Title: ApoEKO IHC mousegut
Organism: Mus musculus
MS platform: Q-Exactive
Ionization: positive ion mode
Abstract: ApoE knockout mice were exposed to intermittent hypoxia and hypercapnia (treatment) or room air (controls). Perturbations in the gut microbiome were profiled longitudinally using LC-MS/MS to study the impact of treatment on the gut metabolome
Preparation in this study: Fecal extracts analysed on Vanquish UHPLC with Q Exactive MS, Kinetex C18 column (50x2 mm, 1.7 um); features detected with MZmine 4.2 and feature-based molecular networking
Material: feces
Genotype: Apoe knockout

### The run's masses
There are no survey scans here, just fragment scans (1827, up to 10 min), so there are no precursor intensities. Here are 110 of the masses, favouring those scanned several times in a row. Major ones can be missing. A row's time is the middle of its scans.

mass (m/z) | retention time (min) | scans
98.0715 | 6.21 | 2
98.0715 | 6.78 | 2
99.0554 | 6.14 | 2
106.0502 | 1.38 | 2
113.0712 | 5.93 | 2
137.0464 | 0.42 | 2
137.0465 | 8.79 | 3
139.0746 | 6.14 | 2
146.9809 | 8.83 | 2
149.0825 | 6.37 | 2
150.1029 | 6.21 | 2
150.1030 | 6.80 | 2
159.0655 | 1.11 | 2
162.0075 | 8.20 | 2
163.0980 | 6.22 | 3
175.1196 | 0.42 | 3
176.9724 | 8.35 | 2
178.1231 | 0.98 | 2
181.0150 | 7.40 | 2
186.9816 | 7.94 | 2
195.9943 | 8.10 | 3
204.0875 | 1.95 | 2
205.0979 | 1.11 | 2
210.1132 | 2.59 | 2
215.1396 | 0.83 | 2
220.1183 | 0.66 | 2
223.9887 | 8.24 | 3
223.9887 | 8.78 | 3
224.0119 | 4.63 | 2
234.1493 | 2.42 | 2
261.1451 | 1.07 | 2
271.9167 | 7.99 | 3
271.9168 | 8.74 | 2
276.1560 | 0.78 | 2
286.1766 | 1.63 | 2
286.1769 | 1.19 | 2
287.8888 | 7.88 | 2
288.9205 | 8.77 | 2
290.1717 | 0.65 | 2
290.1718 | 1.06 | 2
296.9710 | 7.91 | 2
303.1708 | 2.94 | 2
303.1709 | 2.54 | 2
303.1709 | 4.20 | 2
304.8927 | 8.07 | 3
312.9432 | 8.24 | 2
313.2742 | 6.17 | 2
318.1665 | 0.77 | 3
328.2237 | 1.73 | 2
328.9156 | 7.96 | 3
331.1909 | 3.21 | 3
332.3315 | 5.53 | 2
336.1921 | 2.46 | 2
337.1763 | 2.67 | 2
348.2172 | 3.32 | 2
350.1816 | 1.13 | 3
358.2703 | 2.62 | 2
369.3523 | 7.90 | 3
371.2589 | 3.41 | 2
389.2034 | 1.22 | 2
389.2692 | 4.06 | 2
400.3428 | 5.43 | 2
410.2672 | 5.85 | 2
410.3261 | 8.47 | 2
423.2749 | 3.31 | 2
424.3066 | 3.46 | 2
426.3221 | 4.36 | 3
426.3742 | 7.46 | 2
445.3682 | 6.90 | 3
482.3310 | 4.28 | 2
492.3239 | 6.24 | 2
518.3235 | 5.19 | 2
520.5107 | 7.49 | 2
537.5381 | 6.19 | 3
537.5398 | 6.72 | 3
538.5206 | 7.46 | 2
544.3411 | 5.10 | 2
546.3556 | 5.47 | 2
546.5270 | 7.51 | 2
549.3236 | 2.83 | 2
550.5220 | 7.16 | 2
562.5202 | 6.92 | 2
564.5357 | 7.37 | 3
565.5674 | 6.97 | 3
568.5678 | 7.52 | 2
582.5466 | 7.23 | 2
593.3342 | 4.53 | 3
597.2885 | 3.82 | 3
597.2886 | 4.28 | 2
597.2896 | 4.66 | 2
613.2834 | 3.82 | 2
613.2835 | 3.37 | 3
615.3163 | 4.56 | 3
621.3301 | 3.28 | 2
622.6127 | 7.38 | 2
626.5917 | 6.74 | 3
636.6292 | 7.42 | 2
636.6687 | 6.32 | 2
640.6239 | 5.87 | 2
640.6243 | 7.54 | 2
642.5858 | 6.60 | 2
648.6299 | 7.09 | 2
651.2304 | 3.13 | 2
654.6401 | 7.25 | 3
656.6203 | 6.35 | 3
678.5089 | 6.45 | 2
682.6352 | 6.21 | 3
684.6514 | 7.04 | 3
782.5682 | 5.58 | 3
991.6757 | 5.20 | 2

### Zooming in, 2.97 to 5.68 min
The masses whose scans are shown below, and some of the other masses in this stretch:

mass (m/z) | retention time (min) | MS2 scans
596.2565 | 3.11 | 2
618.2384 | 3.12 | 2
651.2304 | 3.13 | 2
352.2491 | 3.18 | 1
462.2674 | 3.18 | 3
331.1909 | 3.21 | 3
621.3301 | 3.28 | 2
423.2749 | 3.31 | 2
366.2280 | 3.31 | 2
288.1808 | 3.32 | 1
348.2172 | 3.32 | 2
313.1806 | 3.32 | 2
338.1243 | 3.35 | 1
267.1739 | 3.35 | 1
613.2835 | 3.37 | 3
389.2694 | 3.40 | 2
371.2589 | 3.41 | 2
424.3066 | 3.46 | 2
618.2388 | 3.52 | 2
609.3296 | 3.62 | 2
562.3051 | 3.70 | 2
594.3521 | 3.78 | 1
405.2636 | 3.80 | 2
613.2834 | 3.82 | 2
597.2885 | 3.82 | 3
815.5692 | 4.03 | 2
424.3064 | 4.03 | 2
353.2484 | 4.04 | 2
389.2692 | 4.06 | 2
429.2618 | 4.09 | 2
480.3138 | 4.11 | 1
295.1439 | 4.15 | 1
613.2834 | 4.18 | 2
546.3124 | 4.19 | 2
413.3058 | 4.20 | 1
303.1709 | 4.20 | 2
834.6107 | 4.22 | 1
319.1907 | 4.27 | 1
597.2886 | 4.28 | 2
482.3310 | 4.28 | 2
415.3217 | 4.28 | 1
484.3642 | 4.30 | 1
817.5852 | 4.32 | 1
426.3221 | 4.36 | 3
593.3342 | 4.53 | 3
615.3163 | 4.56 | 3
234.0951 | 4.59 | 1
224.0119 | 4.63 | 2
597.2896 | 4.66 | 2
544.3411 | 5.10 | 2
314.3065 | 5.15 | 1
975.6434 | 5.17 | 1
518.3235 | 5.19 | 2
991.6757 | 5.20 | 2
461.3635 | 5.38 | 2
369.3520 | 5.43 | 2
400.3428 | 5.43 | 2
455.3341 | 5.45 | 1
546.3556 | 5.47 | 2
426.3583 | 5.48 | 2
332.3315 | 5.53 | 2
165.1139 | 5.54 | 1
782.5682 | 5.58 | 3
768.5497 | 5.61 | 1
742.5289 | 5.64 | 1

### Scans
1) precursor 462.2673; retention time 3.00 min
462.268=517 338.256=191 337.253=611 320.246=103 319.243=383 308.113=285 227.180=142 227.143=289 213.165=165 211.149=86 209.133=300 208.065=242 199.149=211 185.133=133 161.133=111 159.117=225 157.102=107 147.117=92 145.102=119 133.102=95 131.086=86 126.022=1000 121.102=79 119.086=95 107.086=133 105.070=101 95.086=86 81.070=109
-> Level 3: related to the [M+H-2H2O]+ ion of Taurodeoxycholic acid, CC(CCC(=O)NCCS(=O)(=O)O)C1CCC2C3CCC4CC(O)CCC4(C)C3CC(O)C12C, with -H2 (-2.0157 Da). 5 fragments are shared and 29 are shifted. Ion formula C26H40NO4S+. Treat the relationship as a lead only.
Assigned peaks: m/z 105.070 C8H9+; m/z 107.086 C8H11+; m/z 119.086 C9H11+; m/z 121.102 C9H13+; m/z 126.022 C2H8NO3S+; m/z 131.086 C10H11+; m/z 133.102 C10H13+; m/z 145.102 C11H13+; m/z 147.117 C11H15+; m/z 157.102 C12H13+; m/z 159.117 C12H15+; m/z 161.133 C12H17+; m/z 185.133 C14H17+; m/z 199.149 C15H19+; m/z 208.065 C7H14NO4S+; m/z 209.133 C16H17+; m/z 211.149 C16H19+; m/z 213.165 C16H21+; m/z 227.143 C16H19O+; m/z 227.180 C17H23+; m/z 319.243 C24H31+; m/z 337.253 C24H33O+ loss of C2H7NO3S; m/z 462.268 precursor

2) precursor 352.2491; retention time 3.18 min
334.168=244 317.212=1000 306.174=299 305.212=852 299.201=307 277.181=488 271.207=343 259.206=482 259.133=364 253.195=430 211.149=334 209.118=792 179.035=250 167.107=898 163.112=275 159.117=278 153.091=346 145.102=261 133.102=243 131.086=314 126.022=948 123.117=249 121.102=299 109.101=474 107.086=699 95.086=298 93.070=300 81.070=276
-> The ion is C20H34NO4+. This scan alone may not settle the call.
Assigned peaks: m/z 81.070 C6H9+; m/z 93.070 C7H9+; m/z 95.086 C7H11+; m/z 107.086 C8H11+; m/z 109.101 C8H13+; m/z 121.102 C9H13+; m/z 123.117 C9H15+; m/z 131.086 C10H11+; m/z 133.102 C10H13+; m/z 145.102 C11H13+; m/z 153.091 C9H13O2+ loss of C11H21NO2; m/z 159.117 C12H15+ loss of C8H19NO4; m/z 163.112 C11H15O+ loss of C9H19NO3; m/z 167.107 C10H15O2+ loss of C10H19NO2; m/z 179.035 C9H7O4+; m/z 209.118 C12H17O3+ loss of C8H17NO; m/z 253.195 C19H25+; m/z 259.206 C18H27O+ loss of C2H7NO3; m/z 271.207 C19H27O+; m/z 277.181 C17H25O3+ loss of C3H9NO; m/z 299.201 C20H27O2+ loss of 2 H2O + NH3; m/z 305.212 C19H29O3+ loss of CH5NO; m/z 317.212 C20H29O3+ loss of H2O + NH3

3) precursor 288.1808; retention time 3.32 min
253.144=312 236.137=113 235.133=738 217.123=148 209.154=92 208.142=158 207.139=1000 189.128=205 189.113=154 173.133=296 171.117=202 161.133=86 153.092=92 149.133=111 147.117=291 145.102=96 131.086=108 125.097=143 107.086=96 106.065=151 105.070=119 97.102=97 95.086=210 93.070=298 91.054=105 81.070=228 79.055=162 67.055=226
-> C14H26NO5+; most likely C14H22O5 as [M+NH4]+. No structure assigned.
Assigned peaks: m/z 67.055 C5H7+; m/z 79.055 C6H7+; m/z 81.070 C6H9+; m/z 91.054 C7H7+; m/z 93.070 C7H9+ loss of C7H17NO5; m/z 95.086 C7H11+ loss of C7H15NO5; m/z 97.102 C7H13+ loss of C7H13NO5; m/z 105.070 C8H9+; m/z 107.086 C8H11+ loss of C6H15NO5; m/z 125.097 C8H13O+ loss of C6H13NO4; m/z 131.086 C10H11+; m/z 145.102 C11H13+; m/z 147.117 C11H15+; m/z 149.133 C11H17+ loss of C3H9NO5; m/z 153.092 C9H13O2+ loss of C5H13NO3; m/z 161.133 C12H17+; m/z 171.117 C13H15+; m/z 173.133 C13H17+; m/z 189.113 C9H17O4+ loss of C5H9NO; m/z 189.128 C13H17O+; m/z 207.139 C13H19O2+; m/z 209.154 C13H21O2+ loss of CH5NO3; m/z 217.123 C14H17O2+; m/z 235.133 C14H19O3+ loss of 2 H2O + NH3; m/z 253.144 C14H21O4+ loss of H2O + NH3

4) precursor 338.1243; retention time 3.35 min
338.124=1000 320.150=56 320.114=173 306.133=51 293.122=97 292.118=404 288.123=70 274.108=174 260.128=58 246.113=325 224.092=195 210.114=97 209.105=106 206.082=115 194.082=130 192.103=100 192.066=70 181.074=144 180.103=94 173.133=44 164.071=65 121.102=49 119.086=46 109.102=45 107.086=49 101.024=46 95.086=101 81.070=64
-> The ion is C16H20NO7+.
Assigned peaks: m/z 81.070 C6H9+; m/z 95.086 C7H11+; m/z 101.024 C4H5O3+; m/z 107.086 C8H11+; m/z 109.102 C8H13+; m/z 119.086 C9H11+; m/z 121.102 C9H13+; m/z 164.071 C9H10NO2+ loss of C7H10O5; m/z 173.133 C13H17+ loss of C3H3NO7; m/z 180.103 C10H14NO2+ loss of C6H6O5; m/z 181.074 C9H11NO3+•; m/z 192.066 C10H10NO3+ loss of C6H10O4; m/z 192.103 C11H14NO2+ loss of C5H6O5; m/z 194.082 C10H12NO3+ loss of C6H8O4; m/z 206.082 C11H12NO3+ loss of C5H8O4; m/z 209.105 C11H15NO3+•; m/z 210.114 C11H16NO3+ loss of C5H4O4; m/z 224.092 C11H14NO4+ loss of C5H6O3; m/z 246.113 C14H16NO3+ loss of C2H4O4; m/z 260.128 C15H18NO3+ loss of CH2O4; m/z 274.108 C15H16NO4+ loss of CH2O2 + H2O; m/z 292.118 C15H18NO5+ loss of CH2O2; m/z 320.114 C16H18NO6+ loss of H2O; m/z 338.124 precursor

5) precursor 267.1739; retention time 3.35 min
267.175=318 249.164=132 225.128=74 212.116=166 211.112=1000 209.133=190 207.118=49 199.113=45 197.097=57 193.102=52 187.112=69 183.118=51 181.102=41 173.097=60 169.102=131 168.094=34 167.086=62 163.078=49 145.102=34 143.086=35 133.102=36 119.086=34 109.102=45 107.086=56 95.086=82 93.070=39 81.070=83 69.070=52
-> Best ion formula, uncertain: C19H23O+.
Assigned peaks: m/z 69.070 C5H9+ loss of C14H14O; m/z 81.070 C6H9+ loss of C13H14O; m/z 95.086 C7H11+ loss of C12H12O; m/z 107.086 C8H11+ loss of C11H12O; m/z 109.102 C8H13+ loss of C11H10O; m/z 167.086 C13H11+ loss of C6H12O; m/z 169.102 C13H13+ loss of C6H10O; m/z 173.097 C12H13O+ loss of C7H10; m/z 181.102 C14H13+ loss of C5H10O; m/z 183.118 C14H15+ loss of C5H8O; m/z 187.112 C13H15O+ loss of C6H8; m/z 193.102 C15H13+ loss of C4H10O; m/z 197.097 C14H13O+ loss of C5H10; m/z 199.113 C14H15O+ loss of C5H8; m/z 207.118 C16H15+ loss of C3H8O; m/z 209.133 C16H17+ loss of C3H6O; m/z 211.112 C15H15O+ loss of C4H8; m/z 225.128 C16H17O+ loss of C3H6; m/z 249.164 C19H21+ loss of H2O; m/z 267.175 precursor

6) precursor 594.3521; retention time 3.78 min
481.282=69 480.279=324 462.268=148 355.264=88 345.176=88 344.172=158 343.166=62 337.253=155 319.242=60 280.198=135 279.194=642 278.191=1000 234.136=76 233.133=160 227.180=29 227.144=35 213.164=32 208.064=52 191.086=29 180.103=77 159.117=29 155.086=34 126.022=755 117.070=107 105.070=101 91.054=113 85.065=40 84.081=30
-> Low-mass fragments fit 117.070 C9H9+, 105.070 C8H9+, 91.054 C7H7+. No confident formula. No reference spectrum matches.

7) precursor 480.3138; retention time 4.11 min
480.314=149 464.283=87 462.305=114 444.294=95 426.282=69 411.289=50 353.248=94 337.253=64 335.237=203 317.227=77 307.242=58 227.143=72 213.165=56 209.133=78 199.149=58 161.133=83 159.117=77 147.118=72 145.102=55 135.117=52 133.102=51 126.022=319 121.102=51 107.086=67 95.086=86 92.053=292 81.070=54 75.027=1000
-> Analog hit: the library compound | CSCCNC1CCC2(C)C(C1)CC(O)C1C2CC(O)C2(C)C(C(C)CCC(=O)O)CCC12 | [M+H]+ | delta -2.0157 | -H2. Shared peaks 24, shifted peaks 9. Ion C27H46NO4S+, neutral C27H45NO4S. The scaffold is a hypothesis.
Assigned peaks: m/z 75.027 C3H7S+; m/z 81.070 C6H9+; m/z 92.053 C3H10NS+; m/z 95.086 C7H11+; m/z 107.086 C8H11+; m/z 121.102 C9H13+; m/z 133.102 C10H13+; m/z 135.117 C10H15+; m/z 145.102 C11H13+; m/z 147.118 C11H15+; m/z 159.117 C12H15+; m/z 161.133 C12H17+; m/z 199.149 C15H19+; m/z 209.133 C16H17+; m/z 213.165 C16H21+; m/z 227.143 C16H19O+; m/z 317.227 C24H29+; m/z 335.237 C24H31O+; m/z 337.253 C24H33O+; m/z 353.248 C24H33O2+; m/z 444.294 C27H42NO2S+ loss of 2 H2O; m/z 462.305 C27H44NO3S+ loss of H2O; m/z 480.314 precursor

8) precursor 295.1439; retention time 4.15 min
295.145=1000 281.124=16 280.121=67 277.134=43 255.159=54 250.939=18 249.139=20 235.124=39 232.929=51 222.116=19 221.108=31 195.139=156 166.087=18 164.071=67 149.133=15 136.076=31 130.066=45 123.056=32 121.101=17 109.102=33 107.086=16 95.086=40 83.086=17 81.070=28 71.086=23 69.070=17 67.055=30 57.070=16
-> Neutral losses: H2O to 277.134, CH2O2 to 249.139, C2H4O2 to 235.124. Tentative formulas, best first: C18H19N2O2+, score 0.85. The first would be C18H18N2O2 as [M+H]+. Assuming C18H19N2O2+: peaks explained: 277.134 C18H17N2O+, 249.139 C17H17N2+, 235.124 C16H15N2+, 221.108 C15H13N2+, 166.087 C9H12NO2+, 164.071 C9H10NO2+, 136.076 C8H10NO+, 130.066 C9H8N+, 123.056 C6H7N2O+, 121.101 C9H13+, 109.102 C8H13+, 107.086 C8H11+, 95.086 C7H11+, 83.086 C6H11+, 81.070 C6H9+, 71.086 C5H11+, 69.070 C5H9+, 67.055 C5H7+, 57.070 C4H9+. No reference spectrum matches.

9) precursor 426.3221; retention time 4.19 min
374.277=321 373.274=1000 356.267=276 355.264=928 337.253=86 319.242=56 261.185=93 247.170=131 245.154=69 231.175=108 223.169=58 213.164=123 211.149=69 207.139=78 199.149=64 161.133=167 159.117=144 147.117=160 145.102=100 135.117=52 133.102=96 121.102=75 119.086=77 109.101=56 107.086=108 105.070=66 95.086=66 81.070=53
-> Neutral formula C24H40O5 ([M+NH4]+); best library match cholic acid, SMILES CC(CCC(=O)O)C1CCC2C3C(O)CC4CC(O)CCC4(C)C3CC(O)C12C.
Assigned peaks: m/z 81.070 C6H9+; m/z 95.086 C7H11+; m/z 105.070 C8H9+; m/z 107.086 C8H11+; m/z 119.086 C9H11+; m/z 121.102 C9H13+; m/z 133.102 C10H13+; m/z 135.117 C10H15+; m/z 145.102 C11H13+; m/z 147.117 C11H15+; m/z 159.117 C12H15+; m/z 161.133 C12H17+; m/z 199.149 C15H19+; m/z 213.164 C16H21+; m/z 337.253 C24H33O+; m/z 355.264 C24H35O2+; m/z 373.274 C24H37O3+ loss of 2 H2O + NH3

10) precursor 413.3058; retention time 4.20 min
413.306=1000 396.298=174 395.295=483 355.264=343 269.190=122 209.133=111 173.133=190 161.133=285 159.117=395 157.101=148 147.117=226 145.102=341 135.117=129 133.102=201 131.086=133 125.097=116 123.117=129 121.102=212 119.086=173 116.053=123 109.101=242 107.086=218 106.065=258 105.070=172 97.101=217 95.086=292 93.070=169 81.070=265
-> The ion is C27H41O3+. Likely class: Steroids and steroid derivatives.
Assigned peaks: m/z 81.070 C6H9+; m/z 93.070 C7H9+; m/z 95.086 C7H11+; m/z 97.101 C7H13+; m/z 105.070 C8H9+; m/z 107.086 C8H11+; m/z 109.101 C8H13+; m/z 119.086 C9H11+; m/z 121.102 C9H13+; m/z 123.117 C9H15+; m/z 125.097 C8H13O+; m/z 131.086 C10H11+; m/z 133.102 C10H13+; m/z 135.117 C10H15+; m/z 145.102 C11H13+; m/z 147.117 C11H15+; m/z 157.101 C12H13+; m/z 159.117 C12H15+; m/z 161.133 C12H17+; m/z 173.133 C13H17+; m/z 209.133 C16H17+; m/z 269.190 C19H25O+ loss of C8H16O2; m/z 355.264 C24H35O2+ loss of C3H6O; m/z 395.295 C27H39O2+ loss of H2O; m/z 413.306 precursor

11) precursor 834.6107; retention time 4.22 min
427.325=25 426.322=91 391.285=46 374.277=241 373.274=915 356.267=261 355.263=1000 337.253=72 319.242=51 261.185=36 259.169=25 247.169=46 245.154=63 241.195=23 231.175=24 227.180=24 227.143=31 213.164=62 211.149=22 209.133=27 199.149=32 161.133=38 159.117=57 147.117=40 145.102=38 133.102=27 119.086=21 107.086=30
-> The ion is C48H84NO10+.
Assigned peaks: m/z 147.117 C11H15+; m/z 159.117 C12H15+; m/z 213.164 C16H21+; m/z 245.154 C16H21O2+; m/z 247.169 C16H23O2+; m/z 319.242 C24H31+; m/z 337.253 C24H33O+; m/z 355.263 C24H35O2+; m/z 373.274 C24H37O3+; m/z 391.285 C24H39O4+; m/z 426.322 C24H44NO5+

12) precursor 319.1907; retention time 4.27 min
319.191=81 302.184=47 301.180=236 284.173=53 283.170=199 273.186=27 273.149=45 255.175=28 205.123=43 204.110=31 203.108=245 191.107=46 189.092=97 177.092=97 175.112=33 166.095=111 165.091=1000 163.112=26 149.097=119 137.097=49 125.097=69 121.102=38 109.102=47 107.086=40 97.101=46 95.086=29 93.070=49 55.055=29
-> The ion is C19H27O4+.
Assigned peaks: m/z 93.070 C7H9+; m/z 97.101 C7H13+; m/z 109.102 C8H13+; m/z 125.097 C8H13O+ loss of C11H14O3; m/z 137.097 C9H13O+ loss of C10H14O3; m/z 149.097 C10H13O+ loss of C9H14O3; m/z 165.091 C10H13O2+ loss of C9H14O2; m/z 177.092 C11H13O2+ loss of C8H14O2; m/z 189.092 C12H13O2+ loss of C7H14O2; m/z 191.107 C12H15O2+ loss of C7H12O2; m/z 203.108 C13H15O2+ loss of C6H12O2; m/z 205.123 C13H17O2+ loss of C6H10O2; m/z 273.149 C17H21O3+ loss of C2H6O; m/z 283.170 C19H23O2+ loss of 2 H2O; m/z 301.180 C19H25O3+ loss of H2O; m/z 319.191 precursor

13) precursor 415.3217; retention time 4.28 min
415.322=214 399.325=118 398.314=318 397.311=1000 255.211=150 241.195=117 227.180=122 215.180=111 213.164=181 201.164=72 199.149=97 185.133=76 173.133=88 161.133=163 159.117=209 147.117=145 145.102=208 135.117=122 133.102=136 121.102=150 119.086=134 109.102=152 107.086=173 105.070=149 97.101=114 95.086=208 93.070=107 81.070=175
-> The ion is C27H43O3+. Likely class: Steroids and steroid derivatives.
Assigned peaks: m/z 81.070 C6H9+; m/z 93.070 C7H9+; m/z 95.086 C7H11+; m/z 97.101 C7H13+; m/z 105.070 C8H9+; m/z 107.086 C8H11+; m/z 109.102 C8H13+; m/z 119.086 C9H11+; m/z 121.102 C9H13+; m/z 133.102 C10H13+; m/z 135.117 C10H15+; m/z 145.102 C11H13+; m/z 147.117 C11H15+; m/z 159.117 C12H15+; m/z 161.133 C12H17+; m/z 173.133 C13H17+; m/z 185.133 C14H17+; m/z 199.149 C15H19+; m/z 201.164 C15H21+; m/z 213.164 C16H21+; m/z 215.180 C16H23+; m/z 227.180 C17H23+ loss of C10H20O3; m/z 241.195 C18H25+ loss of C9H18O3; m/z 255.211 C19H27+ loss of C8H16O3; m/z 397.311 C27H41O2+ loss of H2O; m/z 415.322 precursor

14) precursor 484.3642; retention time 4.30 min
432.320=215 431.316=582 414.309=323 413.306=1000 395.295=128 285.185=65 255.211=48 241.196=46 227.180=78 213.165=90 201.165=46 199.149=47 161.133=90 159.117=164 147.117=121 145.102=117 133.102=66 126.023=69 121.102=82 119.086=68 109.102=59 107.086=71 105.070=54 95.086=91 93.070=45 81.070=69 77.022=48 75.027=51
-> C27H50NO6+; most likely C27H46O6 as [M+NH4]+. No structure assigned. Likely class: Steroids and steroid derivatives.
Possible structures for C27H46O6 [M+NH4]+ (probability): CC(CCC(O)C(C)C(=O)O)C1CCC2C3C(O)CC4CC(O)CCC4(C)C3CC(O)C12C 13%; CC(CCCC(C)(O)C(=O)O)C1CCC2C3C(O)CC4CC(O)CCC4(C)C3CC(O)C12C 11%; CC(CCC(O)C(C)C(=O)O)C1C(O)CC2C3C(O)CC4CC(O)CCC4(C)C3CCC21C 3%; other 73%
Assigned peaks: m/z 81.070 C6H9+; m/z 93.070 C7H9+; m/z 95.086 C7H11+; m/z 105.070 C8H9+; m/z 107.086 C8H11+; m/z 109.102 C8H13+; m/z 119.086 C9H11+; m/z 121.102 C9H13+; m/z 133.102 C10H13+; m/z 145.102 C11H13+; m/z 147.117 C11H15+; m/z 159.117 C12H15+; m/z 161.133 C12H17+; m/z 199.149 C15H19+; m/z 201.165 C15H21+; m/z 213.165 C16H21+; m/z 227.180 C17H23+; m/z 241.196 C18H25+; m/z 255.211 C19H27+; m/z 395.295 C27H39O2+; m/z 413.306 C27H41O3+; m/z 431.316 C27H43O4+ loss of 2 H2O + NH3

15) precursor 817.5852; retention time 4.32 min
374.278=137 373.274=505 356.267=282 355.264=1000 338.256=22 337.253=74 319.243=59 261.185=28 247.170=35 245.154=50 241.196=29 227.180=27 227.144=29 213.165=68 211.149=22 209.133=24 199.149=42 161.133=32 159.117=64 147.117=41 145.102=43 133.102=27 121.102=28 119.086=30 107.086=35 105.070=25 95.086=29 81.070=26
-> Appears at about the same time as scan 9, and together they fit one molecule, C24H40O5, as [M+NH4]+ there and [2M+H]+ here. So this ion is probably C48H81O10+.
Assigned peaks: m/z 145.102 C11H13+; m/z 147.117 C11H15+; m/z 159.117 C12H15+; m/z 199.149 C15H19+; m/z 213.165 C16H21+; m/z 245.154 C16H21O2+; m/z 319.243 C24H31+; m/z 337.253 C24H33O+; m/z 355.264 C24H35O2+; m/z 373.274 C24H37O3+

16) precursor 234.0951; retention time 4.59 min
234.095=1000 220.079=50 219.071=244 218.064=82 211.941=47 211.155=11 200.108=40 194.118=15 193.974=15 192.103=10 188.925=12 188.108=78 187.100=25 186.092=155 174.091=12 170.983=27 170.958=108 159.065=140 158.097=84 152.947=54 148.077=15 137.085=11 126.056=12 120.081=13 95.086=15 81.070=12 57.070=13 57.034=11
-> The ion is C13H16NOS+. This scan alone may not settle the call.
Assigned peaks: m/z 57.034 C3H5O+ loss of C10H11NS; m/z 57.070 C4H9+ loss of C9H7NOS; m/z 81.070 C6H9+ loss of C7H7NOS; m/z 95.086 C7H11+ loss of C6H5NOS; m/z 120.081 C8H10N+ loss of C5H6OS; m/z 148.077 C9H10NO+ loss of C4H6S; m/z 158.097 C11H12N+ loss of C2H4OS; m/z 174.091 C11H12NO+ loss of C2H4S; m/z 186.092 C12H12NO+ loss of CH4S; m/z 187.100 C12H13NO+•; m/z 188.108 C12H14NO+ loss of CH2S; m/z 200.108 C13H14NO+ loss of H2S; m/z 218.064 C12H12NOS+ loss of CH4; m/z 219.071 C12H13NOS+•; m/z 234.095 precursor

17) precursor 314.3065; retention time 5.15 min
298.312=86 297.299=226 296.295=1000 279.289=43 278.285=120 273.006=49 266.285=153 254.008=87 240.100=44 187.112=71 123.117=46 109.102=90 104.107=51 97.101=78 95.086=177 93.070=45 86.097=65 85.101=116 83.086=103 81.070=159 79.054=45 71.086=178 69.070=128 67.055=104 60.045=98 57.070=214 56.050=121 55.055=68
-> Tentatively the lipid SPB 19:1;O2 (C19H39NO2, [M+H]+).
Assigned peaks: m/z 55.055 C4H7+; m/z 56.050 C3H6N+; m/z 57.070 C4H9+; m/z 60.045 C2H6NO+; m/z 67.055 C5H7+; m/z 69.070 C5H9+; m/z 71.086 C5H11+; m/z 79.054 C6H7+; m/z 81.070 C6H9+; m/z 83.086 C6H11+; m/z 85.101 C6H13+; m/z 86.097 C5H12N+; m/z 93.070 C7H9+; m/z 95.086 C7H11+; m/z 97.101 C7H13+; m/z 104.107 C5H14NO+; m/z 109.102 C8H13+; m/z 123.117 C9H15+; m/z 266.285 C18H36N+ loss of CH4O2; m/z 278.285 C19H36N+ loss of 2 H2O; m/z 296.295 C19H38NO+ loss of H2O

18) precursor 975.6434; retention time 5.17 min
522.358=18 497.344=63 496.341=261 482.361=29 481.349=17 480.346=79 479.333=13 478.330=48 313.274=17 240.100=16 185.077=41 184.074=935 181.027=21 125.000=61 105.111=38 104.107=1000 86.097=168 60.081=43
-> Low-mass fragments fit 104.107 C5H14NO+, 86.097 C5H12N+. No confident formula. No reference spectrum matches.

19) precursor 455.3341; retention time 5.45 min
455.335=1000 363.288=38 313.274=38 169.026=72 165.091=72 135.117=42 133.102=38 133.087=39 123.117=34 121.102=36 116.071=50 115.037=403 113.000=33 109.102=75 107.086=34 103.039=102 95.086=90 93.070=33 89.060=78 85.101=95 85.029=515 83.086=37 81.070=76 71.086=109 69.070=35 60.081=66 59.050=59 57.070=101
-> Best ion formula, uncertain: C24H48NaO6+. This scan alone may not settle the call.
Assigned peaks: m/z 57.070 C4H9+; m/z 59.050 C3H7O+; m/z 69.070 C5H9+; m/z 71.086 C5H11+; m/z 81.070 C6H9+; m/z 83.086 C6H11+; m/z 85.029 C4H5O2+; m/z 85.101 C6H13+; m/z 93.070 C7H9+; m/z 95.086 C7H11+; m/z 103.039 C4H7O3+; m/z 107.086 C8H11+; m/z 109.102 C8H13+; m/z 115.037 C3H8NaO3+; m/z 121.102 C9H13+; m/z 123.117 C9H15+; m/z 133.102 C10H13+; m/z 135.117 C10H15+; m/z 165.091 C10H13O2+; m/z 313.274 C19H37O3+ loss of C5H11NaO3; m/z 363.288 C21H40NaO3+ loss of C3H8O3; m/z 455.335 precursor

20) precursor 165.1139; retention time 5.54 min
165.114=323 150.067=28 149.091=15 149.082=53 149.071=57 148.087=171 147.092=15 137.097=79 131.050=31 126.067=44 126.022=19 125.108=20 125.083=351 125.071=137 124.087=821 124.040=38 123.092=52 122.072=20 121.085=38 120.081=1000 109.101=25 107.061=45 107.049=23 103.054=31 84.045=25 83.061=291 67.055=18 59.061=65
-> The ion is C8H13N4+.
Assigned peaks: m/z 59.061 C2H7N2+ loss of C6H6N2; m/z 83.061 C4H7N2+ loss of C4H6N2; m/z 107.061 C6H7N2+ loss of C2H6N2; m/z 123.092 C7H11N2+ loss of CH2N2; m/z 124.087 C6H10N3+ loss of C2H3N; m/z 125.083 C5H9N4+ loss of C3H4; m/z 148.087 C8H10N3+ loss of NH3; m/z 149.082 C7H9N4+ loss of CH4; m/z 165.114 precursor

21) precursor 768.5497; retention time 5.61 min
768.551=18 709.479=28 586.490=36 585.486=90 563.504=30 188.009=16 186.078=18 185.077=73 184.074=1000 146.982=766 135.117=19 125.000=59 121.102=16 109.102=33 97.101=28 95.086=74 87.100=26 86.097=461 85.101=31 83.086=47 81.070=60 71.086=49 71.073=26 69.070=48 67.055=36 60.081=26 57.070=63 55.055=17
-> Low-mass fragments fit 95.086 C7H11+, 86.097 C5H12N+, 81.070 C6H9+, 57.070 C4H9+. No confident formula. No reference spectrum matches.

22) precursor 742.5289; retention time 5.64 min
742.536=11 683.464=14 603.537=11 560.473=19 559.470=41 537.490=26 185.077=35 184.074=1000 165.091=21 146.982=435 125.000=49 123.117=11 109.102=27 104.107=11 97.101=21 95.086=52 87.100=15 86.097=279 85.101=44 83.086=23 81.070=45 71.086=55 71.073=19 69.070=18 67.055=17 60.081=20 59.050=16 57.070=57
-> Low-mass fragments fit 95.086 C7H11+, 86.097 C5H12N+, 71.086 C5H11+, 57.070 C4H9+. No confident formula. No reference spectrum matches.

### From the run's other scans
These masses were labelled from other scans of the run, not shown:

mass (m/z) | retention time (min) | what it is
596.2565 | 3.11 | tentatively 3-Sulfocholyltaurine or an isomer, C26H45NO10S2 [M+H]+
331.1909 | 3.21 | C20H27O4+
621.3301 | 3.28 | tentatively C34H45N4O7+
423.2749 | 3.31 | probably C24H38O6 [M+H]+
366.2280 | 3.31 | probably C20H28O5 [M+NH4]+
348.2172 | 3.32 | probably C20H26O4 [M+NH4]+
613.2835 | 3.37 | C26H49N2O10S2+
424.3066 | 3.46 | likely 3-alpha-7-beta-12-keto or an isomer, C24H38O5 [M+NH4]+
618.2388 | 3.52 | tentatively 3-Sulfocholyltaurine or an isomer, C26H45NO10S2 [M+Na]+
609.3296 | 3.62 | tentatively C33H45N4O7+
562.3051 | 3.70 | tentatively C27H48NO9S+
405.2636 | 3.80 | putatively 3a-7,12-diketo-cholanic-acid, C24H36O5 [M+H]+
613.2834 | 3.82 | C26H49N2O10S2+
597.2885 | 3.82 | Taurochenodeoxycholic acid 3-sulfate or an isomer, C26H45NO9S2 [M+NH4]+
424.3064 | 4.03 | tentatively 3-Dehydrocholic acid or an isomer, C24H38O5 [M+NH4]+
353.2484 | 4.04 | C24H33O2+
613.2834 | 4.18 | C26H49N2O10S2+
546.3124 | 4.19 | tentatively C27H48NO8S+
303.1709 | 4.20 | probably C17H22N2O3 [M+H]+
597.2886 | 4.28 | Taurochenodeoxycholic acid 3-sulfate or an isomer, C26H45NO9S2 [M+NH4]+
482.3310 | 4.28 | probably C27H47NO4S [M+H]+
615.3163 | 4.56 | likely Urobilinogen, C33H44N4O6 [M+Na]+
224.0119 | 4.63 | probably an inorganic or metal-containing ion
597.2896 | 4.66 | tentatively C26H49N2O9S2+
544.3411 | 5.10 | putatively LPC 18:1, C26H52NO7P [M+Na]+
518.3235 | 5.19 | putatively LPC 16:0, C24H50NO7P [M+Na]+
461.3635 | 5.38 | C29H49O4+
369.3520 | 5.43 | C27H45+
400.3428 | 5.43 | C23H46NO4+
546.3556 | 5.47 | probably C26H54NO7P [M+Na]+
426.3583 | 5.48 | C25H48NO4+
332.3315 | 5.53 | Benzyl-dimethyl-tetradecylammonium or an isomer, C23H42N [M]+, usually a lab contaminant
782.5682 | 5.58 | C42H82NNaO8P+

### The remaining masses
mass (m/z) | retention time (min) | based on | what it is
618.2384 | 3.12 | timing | probably [M+Na]+ of the molecule that gives 596.2565 (tentatively 3-Sulfocholyltaurine or an isomer)
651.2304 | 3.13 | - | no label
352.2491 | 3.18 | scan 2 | probably C20H34NO4+
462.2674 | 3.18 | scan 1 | C26H40NO4S+
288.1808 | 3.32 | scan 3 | probably C14H22O5 [M+NH4]+
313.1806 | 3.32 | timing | probably [M+H-2H2O]+ of the molecule that gives 366.2280 (C20H28O5)
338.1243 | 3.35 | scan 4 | C16H20NO7+
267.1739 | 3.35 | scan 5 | tentatively C19H23O+
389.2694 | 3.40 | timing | probably [M+H-H2O]+ of the molecule that gives 424.3066 (likely 3-alpha-7-beta-12-keto or an isomer)
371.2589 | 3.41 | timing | probably [M+H-2H2O]+ of the molecule that gives 424.3066 (likely 3-alpha-7-beta-12-keto or an isomer)
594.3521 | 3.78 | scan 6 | no label
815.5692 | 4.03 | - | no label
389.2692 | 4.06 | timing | probably [M+H-H2O]+ of the molecule that gives 424.3064 (tentatively 3-Dehydrocholic acid or an isomer)
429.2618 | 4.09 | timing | probably [M+Na]+ of the molecule that gives 424.3064 (tentatively 3-Dehydrocholic acid or an isomer)
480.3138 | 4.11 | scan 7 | probably C27H45NO4S [M+H]+
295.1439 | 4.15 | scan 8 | no label
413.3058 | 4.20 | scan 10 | C27H41O3+
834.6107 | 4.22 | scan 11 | C48H84NO10+
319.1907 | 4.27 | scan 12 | C19H27O4+
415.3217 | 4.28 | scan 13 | C27H43O3+
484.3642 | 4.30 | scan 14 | probably C27H46O6 [M+NH4]+
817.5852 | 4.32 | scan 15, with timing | probably [2M+H]+ of the molecule that gives 426.3221 (putatively cholic acid)
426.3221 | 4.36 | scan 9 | putatively cholic acid, C24H40O5 [M+NH4]+
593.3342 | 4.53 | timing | probably [M+H]+ of the molecule that gives 615.3163 (likely Urobilinogen)
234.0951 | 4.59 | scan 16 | probably C13H16NOS+
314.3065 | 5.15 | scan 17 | tentatively SPB 19:1;O2, C19H39NO2 [M+H]+
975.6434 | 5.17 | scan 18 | no label
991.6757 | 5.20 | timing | probably [2M+H]+ of the molecule that gives 518.3235 (putatively LPC 16:0)
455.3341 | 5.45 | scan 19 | tentatively C24H48NaO6+
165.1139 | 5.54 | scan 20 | C8H13N4+
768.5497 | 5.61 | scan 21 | no label
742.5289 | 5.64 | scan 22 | no label

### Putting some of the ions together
- At 3.11 min, 2 masses probably come from one molecule, tentatively 3-Sulfocholyltaurine or an isomer (C26H45NO10S2): 596.2565 [M+H]+ and 618.2384 [M+Na]+.
- At 3.31 min, 2 masses probably come from one molecule, C20H28O5: 366.2280 [M+NH4]+ and 313.1806 [M+H-2H2O]+.
- At 3.46 min, 3 masses probably come from one molecule, likely 3-alpha-7-beta-12-keto or an isomer (C24H38O5): 424.3066 [M+NH4]+, 389.2694 [M+H-H2O]+ and 371.2589 [M+H-2H2O]+.
- At 4.03 min, 3 masses probably come from one molecule, tentatively 3-Dehydrocholic acid or an isomer (C24H38O5): 424.3064 [M+NH4]+, 429.2618 [M+Na]+ and 389.2692 [M+H-H2O]+.
- At 4.36 min, 2 masses probably come from one molecule, putatively cholic acid (C24H40O5): 426.3221 [M+NH4]+ and 817.5852 [2M+H]+.
- At 4.56 min, 2 masses probably come from one molecule, likely Urobilinogen (C33H44N4O6): 615.3163 [M+Na]+ and 593.3342 [M+H]+.
- At 5.19 min, 2 masses probably come from one molecule, putatively LPC 16:0 (C24H50NO7P): 518.3235 [M+Na]+ and 991.6757 [2M+H]+.